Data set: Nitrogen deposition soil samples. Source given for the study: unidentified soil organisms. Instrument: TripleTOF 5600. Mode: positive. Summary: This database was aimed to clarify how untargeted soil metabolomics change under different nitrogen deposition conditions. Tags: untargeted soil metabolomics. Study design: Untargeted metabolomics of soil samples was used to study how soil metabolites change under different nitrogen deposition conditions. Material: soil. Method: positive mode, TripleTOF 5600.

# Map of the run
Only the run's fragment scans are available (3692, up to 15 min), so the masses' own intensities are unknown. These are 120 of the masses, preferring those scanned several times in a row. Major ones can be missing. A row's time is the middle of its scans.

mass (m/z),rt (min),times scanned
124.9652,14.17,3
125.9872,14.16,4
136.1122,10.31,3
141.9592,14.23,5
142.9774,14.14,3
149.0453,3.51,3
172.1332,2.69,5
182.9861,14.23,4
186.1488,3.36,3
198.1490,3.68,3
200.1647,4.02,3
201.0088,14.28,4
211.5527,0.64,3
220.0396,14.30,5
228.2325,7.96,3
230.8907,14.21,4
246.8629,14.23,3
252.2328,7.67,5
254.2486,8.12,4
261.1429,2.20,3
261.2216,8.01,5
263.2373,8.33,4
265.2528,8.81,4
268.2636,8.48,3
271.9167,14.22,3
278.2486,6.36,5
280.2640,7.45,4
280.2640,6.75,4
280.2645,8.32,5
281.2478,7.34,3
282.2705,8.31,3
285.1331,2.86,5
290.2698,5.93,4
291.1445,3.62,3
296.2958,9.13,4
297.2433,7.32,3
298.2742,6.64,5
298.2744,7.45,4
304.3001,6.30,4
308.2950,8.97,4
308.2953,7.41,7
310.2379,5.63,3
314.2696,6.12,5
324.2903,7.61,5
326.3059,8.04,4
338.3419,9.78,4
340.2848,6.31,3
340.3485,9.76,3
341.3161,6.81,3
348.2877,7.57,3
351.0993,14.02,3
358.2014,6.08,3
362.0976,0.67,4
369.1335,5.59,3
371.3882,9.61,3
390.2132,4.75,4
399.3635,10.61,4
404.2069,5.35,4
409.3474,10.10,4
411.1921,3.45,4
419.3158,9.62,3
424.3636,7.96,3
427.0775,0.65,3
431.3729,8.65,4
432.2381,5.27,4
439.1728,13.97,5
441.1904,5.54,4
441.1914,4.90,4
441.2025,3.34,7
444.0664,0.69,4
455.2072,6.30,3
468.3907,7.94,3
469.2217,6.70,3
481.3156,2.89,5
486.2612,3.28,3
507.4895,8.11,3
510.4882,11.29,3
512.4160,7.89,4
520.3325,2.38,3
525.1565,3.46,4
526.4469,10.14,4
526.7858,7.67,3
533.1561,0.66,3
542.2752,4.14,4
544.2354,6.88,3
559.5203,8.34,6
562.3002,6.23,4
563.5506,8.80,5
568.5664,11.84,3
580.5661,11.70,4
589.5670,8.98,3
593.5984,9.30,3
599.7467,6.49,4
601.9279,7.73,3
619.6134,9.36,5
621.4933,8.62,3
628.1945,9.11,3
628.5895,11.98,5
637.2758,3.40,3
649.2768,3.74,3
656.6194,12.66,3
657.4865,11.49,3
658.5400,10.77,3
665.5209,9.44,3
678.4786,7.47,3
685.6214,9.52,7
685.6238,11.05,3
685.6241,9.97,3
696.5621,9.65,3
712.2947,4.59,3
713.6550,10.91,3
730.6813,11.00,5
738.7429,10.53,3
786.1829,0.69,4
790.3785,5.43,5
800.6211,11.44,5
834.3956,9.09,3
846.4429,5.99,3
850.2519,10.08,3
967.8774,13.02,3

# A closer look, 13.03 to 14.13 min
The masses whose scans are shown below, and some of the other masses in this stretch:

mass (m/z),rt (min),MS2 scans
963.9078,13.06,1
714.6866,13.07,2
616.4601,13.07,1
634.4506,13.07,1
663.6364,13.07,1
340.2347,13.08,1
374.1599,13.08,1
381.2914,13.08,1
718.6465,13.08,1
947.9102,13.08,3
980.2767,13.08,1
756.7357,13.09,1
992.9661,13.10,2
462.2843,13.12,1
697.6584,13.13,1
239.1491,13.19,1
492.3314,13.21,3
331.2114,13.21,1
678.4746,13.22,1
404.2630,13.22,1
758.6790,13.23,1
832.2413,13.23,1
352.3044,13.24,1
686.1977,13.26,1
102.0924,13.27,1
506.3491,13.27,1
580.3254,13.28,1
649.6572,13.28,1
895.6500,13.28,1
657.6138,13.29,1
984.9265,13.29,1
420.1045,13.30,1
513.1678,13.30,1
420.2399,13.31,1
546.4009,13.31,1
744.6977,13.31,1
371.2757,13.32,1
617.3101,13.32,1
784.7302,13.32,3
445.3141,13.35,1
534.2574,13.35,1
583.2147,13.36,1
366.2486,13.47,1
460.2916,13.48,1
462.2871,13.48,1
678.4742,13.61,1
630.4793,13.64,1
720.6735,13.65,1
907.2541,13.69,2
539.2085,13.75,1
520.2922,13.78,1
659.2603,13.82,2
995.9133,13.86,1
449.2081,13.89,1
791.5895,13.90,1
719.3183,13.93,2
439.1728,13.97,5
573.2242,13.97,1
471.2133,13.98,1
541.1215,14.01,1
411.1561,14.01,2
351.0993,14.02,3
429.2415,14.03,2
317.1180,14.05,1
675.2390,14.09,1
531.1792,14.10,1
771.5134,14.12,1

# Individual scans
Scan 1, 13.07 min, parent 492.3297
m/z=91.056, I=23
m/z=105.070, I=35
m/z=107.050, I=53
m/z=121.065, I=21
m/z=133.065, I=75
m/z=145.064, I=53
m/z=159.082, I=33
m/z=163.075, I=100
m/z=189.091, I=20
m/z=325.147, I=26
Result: Formula: undetermined. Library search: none.

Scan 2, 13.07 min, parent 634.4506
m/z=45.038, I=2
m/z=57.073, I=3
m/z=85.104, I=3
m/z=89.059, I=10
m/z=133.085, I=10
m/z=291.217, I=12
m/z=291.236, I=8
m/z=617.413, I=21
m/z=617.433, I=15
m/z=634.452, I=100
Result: Best ion formula, uncertain: C33H64NO10+. Estimated probability 0.74.
Assigned peaks:
m/z 634.452 C33H64NO10+ precursor
m/z 617.433 C33H61O10+ (loss of NH3)
m/z 291.217 C15H31O5+
m/z 133.085 C6H13O3+
m/z 89.059 C4H9O2+

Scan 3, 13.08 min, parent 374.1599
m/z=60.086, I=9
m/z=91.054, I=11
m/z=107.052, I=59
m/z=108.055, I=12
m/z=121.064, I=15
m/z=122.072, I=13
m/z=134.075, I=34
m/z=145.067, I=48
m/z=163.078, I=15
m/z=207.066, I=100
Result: Best ion formula, uncertain: C20H24NO6+. Estimated probability 0.80.
Assigned peaks:
m/z 207.066 C11H11O4+ (loss of C9H13NO2)
m/z 145.067 C10H9O+
m/z 91.054 C7H7+

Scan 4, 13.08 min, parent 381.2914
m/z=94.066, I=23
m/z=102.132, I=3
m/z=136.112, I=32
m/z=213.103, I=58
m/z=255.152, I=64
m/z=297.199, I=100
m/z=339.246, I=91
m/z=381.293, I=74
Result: Tentatively 1,3-bis[2,6-di(propan-2-yl)phenyl]urea, CC(C)c1cccc(C(C)C)c1NC(=O)Nc1c(C(C)C)cccc1C(C)C or a related isomer (C25H36N2O, [M+H]+). Estimated probability 0.52.
Chance of each structure for C25H36N2O [M+H]+:
1,3-bis[2,6-di(propan-2-yl)phenyl]urea, CC(C)c1cccc(C(C)C)c1NC(=O)Nc1c(C(C)C)cccc1C(C)C 0.37
not listed 0.63
Assigned peaks:
m/z 381.293 C25H37N2O+ precursor
m/z 339.246 C22H31N2O+ (loss of C3H6)
m/z 297.199 C19H25N2O+ (loss of C6H12)
m/z 255.152 C16H19N2O+ (loss of C9H18)
m/z 213.103 C13H13N2O+ (loss of C12H24)
m/z 136.112 C9H14N+
m/z 94.066 C6H8N+

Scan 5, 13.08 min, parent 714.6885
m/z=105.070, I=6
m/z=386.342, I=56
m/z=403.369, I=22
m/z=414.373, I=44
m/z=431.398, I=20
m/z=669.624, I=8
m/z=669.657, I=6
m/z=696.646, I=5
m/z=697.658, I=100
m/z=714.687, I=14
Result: Ion C46H88N3O2+, likely [M+NH4]+ of C46H84N2O2; structure open. Estimated probability 0.74.
Chance of each structure for C46H84N2O2 [M+NH4]+:
CCCCCCCCCCCCCCCCCCCC(=O)NCc1cccc(CNC(=O)CCCCCCCCCCCCCCCCC)c1 (in silico) 0.16
not listed 0.84
Assigned peaks:
m/z 714.687 C46H88N3O2+ precursor
m/z 697.658 C46H85N2O2+ (loss of NH3)
m/z 431.398 C28H51N2O+
m/z 414.373 C28H48NO+
m/z 403.369 C26H47N2O+
m/z 386.342 C26H44NO+
m/z 105.070 C8H9+

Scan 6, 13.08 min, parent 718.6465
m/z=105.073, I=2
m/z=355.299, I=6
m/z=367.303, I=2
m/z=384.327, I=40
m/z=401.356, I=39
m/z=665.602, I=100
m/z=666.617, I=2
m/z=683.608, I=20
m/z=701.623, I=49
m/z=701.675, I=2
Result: Ion C44H84N3O4+, likely [M+NH4]+ of C44H80N2O4; structure open. Estimated probability 0.72.
Assigned peaks:
m/z 701.623 C44H81N2O4+ (loss of NH3)
m/z 683.608 C44H79N2O3+ (loss of H2O + NH3)
m/z 665.602 C44H77N2O2+ (loss of 2 H2O + NH3)
m/z 401.356 C26H45N2O+
m/z 384.327 C26H42NO+

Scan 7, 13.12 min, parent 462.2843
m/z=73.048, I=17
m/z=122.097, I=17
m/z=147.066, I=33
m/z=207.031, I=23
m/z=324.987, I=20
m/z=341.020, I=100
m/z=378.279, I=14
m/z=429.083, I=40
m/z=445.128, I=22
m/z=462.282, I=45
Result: Formula: undetermined. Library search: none.

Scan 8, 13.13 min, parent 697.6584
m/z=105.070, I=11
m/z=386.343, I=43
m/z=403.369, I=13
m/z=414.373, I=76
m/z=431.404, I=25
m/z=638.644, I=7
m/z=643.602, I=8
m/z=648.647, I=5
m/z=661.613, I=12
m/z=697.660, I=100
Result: Appears at about the same time as scan 5, and the two masses fit one molecule, C46H84N2O2, as [M+NH4]+ there and [M+H]+ here. So this ion is probably C46H85N2O2+.
Chance of each structure for C46H84N2O2 [M+H]+:
CCCCCCCCCCCCCCCCCCCC(=O)NCc1cccc(CNC(=O)CCCCCCCCCCCCCCCCC)c1 (in silico) 0.16
not listed 0.84
Assigned peaks:
m/z 697.660 C46H85N2O2+ precursor
m/z 431.404 C28H51N2O+
m/z 414.373 C28H48NO+
m/z 403.369 C26H47N2O+
m/z 386.343 C26H44NO+
m/z 105.070 C8H9+

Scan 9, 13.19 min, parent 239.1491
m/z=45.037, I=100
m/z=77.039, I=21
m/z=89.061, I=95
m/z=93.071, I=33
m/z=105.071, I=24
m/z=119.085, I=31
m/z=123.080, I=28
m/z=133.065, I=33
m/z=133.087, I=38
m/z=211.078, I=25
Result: Best ion formula, uncertain: C10H23O6+. This spectrum alone may not be enough to confirm it. Estimated probability 0.57.
Chance of each structure for C10H22O6 [M+H]+:
pentaethylene glycol, OCCOCCOCCOCCOCCO 0.36
not listed 0.64
Assigned peaks:
m/z 133.087 C6H13O3+ (loss of C4H10O3)
m/z 123.080 C8H11O+
m/z 119.085 C9H11+
m/z 105.071 C8H9+
m/z 93.071 C7H9+
m/z 89.061 C4H9O2+ (loss of C6H14O4)
m/z 77.039 C6H5+

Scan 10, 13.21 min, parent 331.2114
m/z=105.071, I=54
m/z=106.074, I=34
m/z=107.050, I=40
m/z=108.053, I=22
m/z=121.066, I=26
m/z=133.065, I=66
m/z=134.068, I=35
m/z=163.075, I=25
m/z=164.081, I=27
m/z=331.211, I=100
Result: Low-mass fragments fit 105.071 C8H9+. Formula: undetermined. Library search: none.

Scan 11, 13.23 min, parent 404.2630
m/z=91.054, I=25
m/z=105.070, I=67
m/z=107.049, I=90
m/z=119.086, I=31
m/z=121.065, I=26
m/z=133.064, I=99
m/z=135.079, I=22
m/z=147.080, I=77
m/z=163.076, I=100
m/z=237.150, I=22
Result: Ion C20H38NO7+, likely [M+NH4]+ of C20H34O7; structure open. Estimated probability 0.79.
Assigned peaks:
m/z 163.076 C10H11O2+
m/z 147.080 C10H11O+
m/z 135.079 C9H11O+
m/z 133.064 C9H9O+
m/z 121.065 C8H9O+
m/z 119.086 C9H11+
m/z 107.049 C7H7O+
m/z 105.070 C8H9+
m/z 91.054 C7H7+

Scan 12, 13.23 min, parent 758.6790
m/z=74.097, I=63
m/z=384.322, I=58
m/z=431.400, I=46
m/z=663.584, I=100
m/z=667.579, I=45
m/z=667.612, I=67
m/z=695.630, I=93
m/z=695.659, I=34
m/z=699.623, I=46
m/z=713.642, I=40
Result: Mass differences fit C3H9NO2 to 667.612. Low-mass fragments fit 74.097 C4H12N+. Formula: undetermined. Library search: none.

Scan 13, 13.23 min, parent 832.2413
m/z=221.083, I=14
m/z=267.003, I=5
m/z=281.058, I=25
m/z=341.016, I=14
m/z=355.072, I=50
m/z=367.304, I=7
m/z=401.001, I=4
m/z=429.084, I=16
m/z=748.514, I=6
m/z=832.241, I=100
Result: Likely siloxane background ion. A better scan would help confirm this. Estimated probability 0.93.

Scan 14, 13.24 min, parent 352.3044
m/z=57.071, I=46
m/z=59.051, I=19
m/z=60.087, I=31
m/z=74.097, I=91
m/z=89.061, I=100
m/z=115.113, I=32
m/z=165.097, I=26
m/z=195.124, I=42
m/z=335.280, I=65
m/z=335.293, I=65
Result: Best ion formula, uncertain: C18H42NO5+. Estimated probability 0.51.
Assigned peaks:
m/z 335.280 C18H39O5+ (loss of NH3)
m/z 195.124 C8H19O5+ (loss of C10H23N)
m/z 115.113 C7H15O+
m/z 59.051 C3H7O+
m/z 57.071 C4H9+

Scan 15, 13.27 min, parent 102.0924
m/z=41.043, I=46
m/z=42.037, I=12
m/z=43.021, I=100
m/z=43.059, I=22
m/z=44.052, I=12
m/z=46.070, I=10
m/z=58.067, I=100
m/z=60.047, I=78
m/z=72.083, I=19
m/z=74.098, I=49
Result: Mass differences fit CO to 74.098, CH2O to 72.083. Low-mass fragments fit 74.098 C4H12N+. Formula: undetermined. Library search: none.

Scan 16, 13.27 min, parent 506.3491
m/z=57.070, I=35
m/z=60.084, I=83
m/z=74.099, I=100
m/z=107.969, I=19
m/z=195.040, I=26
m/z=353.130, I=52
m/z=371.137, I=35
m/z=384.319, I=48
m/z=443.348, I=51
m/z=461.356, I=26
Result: Low-mass fragments fit 57.070 C4H9+. Formula: undetermined. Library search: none.

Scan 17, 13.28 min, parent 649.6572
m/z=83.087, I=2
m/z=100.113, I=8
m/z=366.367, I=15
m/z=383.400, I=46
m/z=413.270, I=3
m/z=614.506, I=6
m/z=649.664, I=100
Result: Tentatively N-[6-(octadecanoylamino)hexyl]octadecanamide, CCCCCCCCCCCCCCCCCC(=O)NCCCCCCNC(=O)CCCCCCCCCCCCCCCCC or a related isomer (C42H84N2O2, [M+H]+). Estimated probability 0.52.
Chance of each structure for C42H84N2O2 [M+H]+:
N-[6-(octadecanoylamino)hexyl]octadecanamide, CCCCCCCCCCCCCCCCCC(=O)NCCCCCCNC(=O)CCCCCCCCCCCCCCCCC 0.36
not listed 0.64
Assigned peaks:
m/z 649.664 C42H85N2O2+ precursor
m/z 383.400 C24H51N2O+
m/z 100.113 C6H14N+

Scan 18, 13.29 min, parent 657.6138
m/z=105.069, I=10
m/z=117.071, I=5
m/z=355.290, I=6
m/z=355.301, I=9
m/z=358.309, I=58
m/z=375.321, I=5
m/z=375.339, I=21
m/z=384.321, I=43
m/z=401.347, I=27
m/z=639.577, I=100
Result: Ranked ion formulas (unconfirmed): C39H81N2O5+, score 0.33. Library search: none.

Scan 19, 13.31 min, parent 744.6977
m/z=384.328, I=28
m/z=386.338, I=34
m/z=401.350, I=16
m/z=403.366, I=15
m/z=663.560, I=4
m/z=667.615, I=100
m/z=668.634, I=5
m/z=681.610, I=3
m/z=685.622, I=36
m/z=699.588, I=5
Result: Mass differences fit C3H9N to 685.622. Ranked ion formulas (unconfirmed): C47H90N3O3+, score 0.47. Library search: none.

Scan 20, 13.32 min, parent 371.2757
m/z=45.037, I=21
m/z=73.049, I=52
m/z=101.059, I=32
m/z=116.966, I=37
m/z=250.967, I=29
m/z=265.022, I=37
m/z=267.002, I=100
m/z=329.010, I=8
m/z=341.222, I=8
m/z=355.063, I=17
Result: Likely siloxane background ion. A better scan would help confirm this. Estimated probability 0.92.

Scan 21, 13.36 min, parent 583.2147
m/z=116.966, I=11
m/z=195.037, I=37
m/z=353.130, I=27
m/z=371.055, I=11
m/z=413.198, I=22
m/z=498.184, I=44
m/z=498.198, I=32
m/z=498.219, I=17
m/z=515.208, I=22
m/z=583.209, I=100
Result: Formula: undetermined. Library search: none.

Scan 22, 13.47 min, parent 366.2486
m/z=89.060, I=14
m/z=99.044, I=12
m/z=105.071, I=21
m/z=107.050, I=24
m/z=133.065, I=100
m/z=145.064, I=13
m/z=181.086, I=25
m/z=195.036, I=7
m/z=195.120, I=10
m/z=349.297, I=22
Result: Low-mass fragments fit 89.060 C4H9O2+. Ranked ion formulas (unconfirmed): C17H36NO7+, score 0.48. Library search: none.

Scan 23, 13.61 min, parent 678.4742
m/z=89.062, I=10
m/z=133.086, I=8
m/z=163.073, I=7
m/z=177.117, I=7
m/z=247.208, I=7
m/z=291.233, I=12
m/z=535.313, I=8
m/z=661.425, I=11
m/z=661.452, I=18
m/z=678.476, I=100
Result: Best ion formula, uncertain: C35H68NO11+. Estimated probability 0.58.
Assigned peaks:
m/z 678.476 C35H68NO11+ precursor
m/z 661.452 C35H65O11+ (loss of NH3)
m/z 535.313 C26H47O11+ (loss of C9H21N)
m/z 291.233 C19H31O2+
m/z 247.208 C17H27O+
m/z 133.086 C6H13O3+
m/z 89.062 C4H9O2+

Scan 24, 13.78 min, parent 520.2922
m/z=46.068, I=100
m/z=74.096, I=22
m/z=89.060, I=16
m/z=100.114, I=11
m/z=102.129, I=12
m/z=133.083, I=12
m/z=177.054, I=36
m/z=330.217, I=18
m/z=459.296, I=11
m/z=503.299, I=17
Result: Low-mass fragments fit 102.129 C6H16N+, 100.114 C6H14N+, 89.060 C4H9O2+, 74.096 C4H12N+. Formula: undetermined. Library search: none.

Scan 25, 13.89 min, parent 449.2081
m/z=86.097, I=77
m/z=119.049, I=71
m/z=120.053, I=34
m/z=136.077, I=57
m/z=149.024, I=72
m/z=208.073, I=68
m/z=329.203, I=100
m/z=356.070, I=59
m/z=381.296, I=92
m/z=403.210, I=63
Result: Low-mass fragments fit 86.097 C5H12N+. Formula: undetermined. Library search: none.

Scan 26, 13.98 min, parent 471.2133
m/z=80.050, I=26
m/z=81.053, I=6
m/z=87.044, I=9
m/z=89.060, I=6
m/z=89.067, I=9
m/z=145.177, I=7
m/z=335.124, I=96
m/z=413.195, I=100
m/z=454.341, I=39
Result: Low-mass fragments fit 89.060 C4H9O2+, 87.044 C4H7O2+, 80.050 C5H6N+. Formula: undetermined. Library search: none.

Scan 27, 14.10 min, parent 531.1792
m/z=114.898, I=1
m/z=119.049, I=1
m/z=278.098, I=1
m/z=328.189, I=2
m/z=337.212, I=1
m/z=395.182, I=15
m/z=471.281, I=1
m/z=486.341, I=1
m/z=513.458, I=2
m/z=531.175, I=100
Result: Ranked ion formulas (unconfirmed): C26H31N2O8S+, score 0.11. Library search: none.

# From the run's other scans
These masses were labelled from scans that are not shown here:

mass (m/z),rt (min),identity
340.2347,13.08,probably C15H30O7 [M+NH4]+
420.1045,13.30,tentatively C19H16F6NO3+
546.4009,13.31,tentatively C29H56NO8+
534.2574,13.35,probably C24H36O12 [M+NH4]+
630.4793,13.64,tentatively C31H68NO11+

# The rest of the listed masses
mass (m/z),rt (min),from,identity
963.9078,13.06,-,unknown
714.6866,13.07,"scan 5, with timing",probably [M+NH4]+ of the molecule that gives 697.6584 (C46H84N2O2)
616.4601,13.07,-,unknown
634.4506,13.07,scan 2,tentatively C33H64NO10+
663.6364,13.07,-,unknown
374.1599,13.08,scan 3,tentatively C20H24NO6+
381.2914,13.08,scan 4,"tentatively 1,3-bis[2,6-di(propan-2-yl)phenyl]urea or an isomer, C25H36N2O [M+H]+, usually a lab contaminant"
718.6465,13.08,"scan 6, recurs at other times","probably C44H80N2O4 [M+NH4]+ (perhaps background, or a peak's tail)"
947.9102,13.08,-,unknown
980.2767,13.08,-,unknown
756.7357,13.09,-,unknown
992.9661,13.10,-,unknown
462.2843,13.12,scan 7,unknown
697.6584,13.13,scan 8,probably C46H84N2O2 [M+H]+
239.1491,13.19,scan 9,tentatively C10H23O6+
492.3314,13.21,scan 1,unknown
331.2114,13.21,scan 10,unknown
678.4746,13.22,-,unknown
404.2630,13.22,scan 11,probably C20H34O7 [M+NH4]+
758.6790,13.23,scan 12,unknown
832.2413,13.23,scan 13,probably a siloxane background ion
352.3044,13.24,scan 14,tentatively C18H42NO5+
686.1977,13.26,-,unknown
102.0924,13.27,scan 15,unknown
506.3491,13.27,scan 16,unknown
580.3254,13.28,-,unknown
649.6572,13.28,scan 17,"tentatively N-[6-(octadecanoylamino)hexyl]octadecanamide or an isomer, C42H84N2O2 [M+H]+, usually a lab contaminant"
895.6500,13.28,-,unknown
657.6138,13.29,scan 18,unknown
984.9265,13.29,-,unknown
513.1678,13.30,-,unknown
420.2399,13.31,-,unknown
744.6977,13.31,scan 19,unknown
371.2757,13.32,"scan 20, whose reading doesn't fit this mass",unknown
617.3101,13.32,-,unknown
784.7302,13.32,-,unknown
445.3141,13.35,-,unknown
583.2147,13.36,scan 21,unknown
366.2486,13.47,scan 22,unknown
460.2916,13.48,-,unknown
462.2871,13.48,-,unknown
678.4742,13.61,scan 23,tentatively C35H68NO11+
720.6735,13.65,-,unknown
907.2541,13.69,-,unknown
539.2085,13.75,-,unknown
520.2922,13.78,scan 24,unknown
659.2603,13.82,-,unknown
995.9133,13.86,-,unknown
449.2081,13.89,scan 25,unknown
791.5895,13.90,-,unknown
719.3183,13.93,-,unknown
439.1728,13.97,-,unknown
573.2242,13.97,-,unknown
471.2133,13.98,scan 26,unknown
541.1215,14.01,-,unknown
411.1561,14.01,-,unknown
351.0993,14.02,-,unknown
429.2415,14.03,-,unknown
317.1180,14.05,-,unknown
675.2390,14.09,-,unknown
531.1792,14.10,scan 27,unknown
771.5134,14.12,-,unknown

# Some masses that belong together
- At 13.13 min, 2 masses probably come from one molecule, C46H84N2O2: 697.6584 [M+H]+ and 714.6866 [M+NH4]+.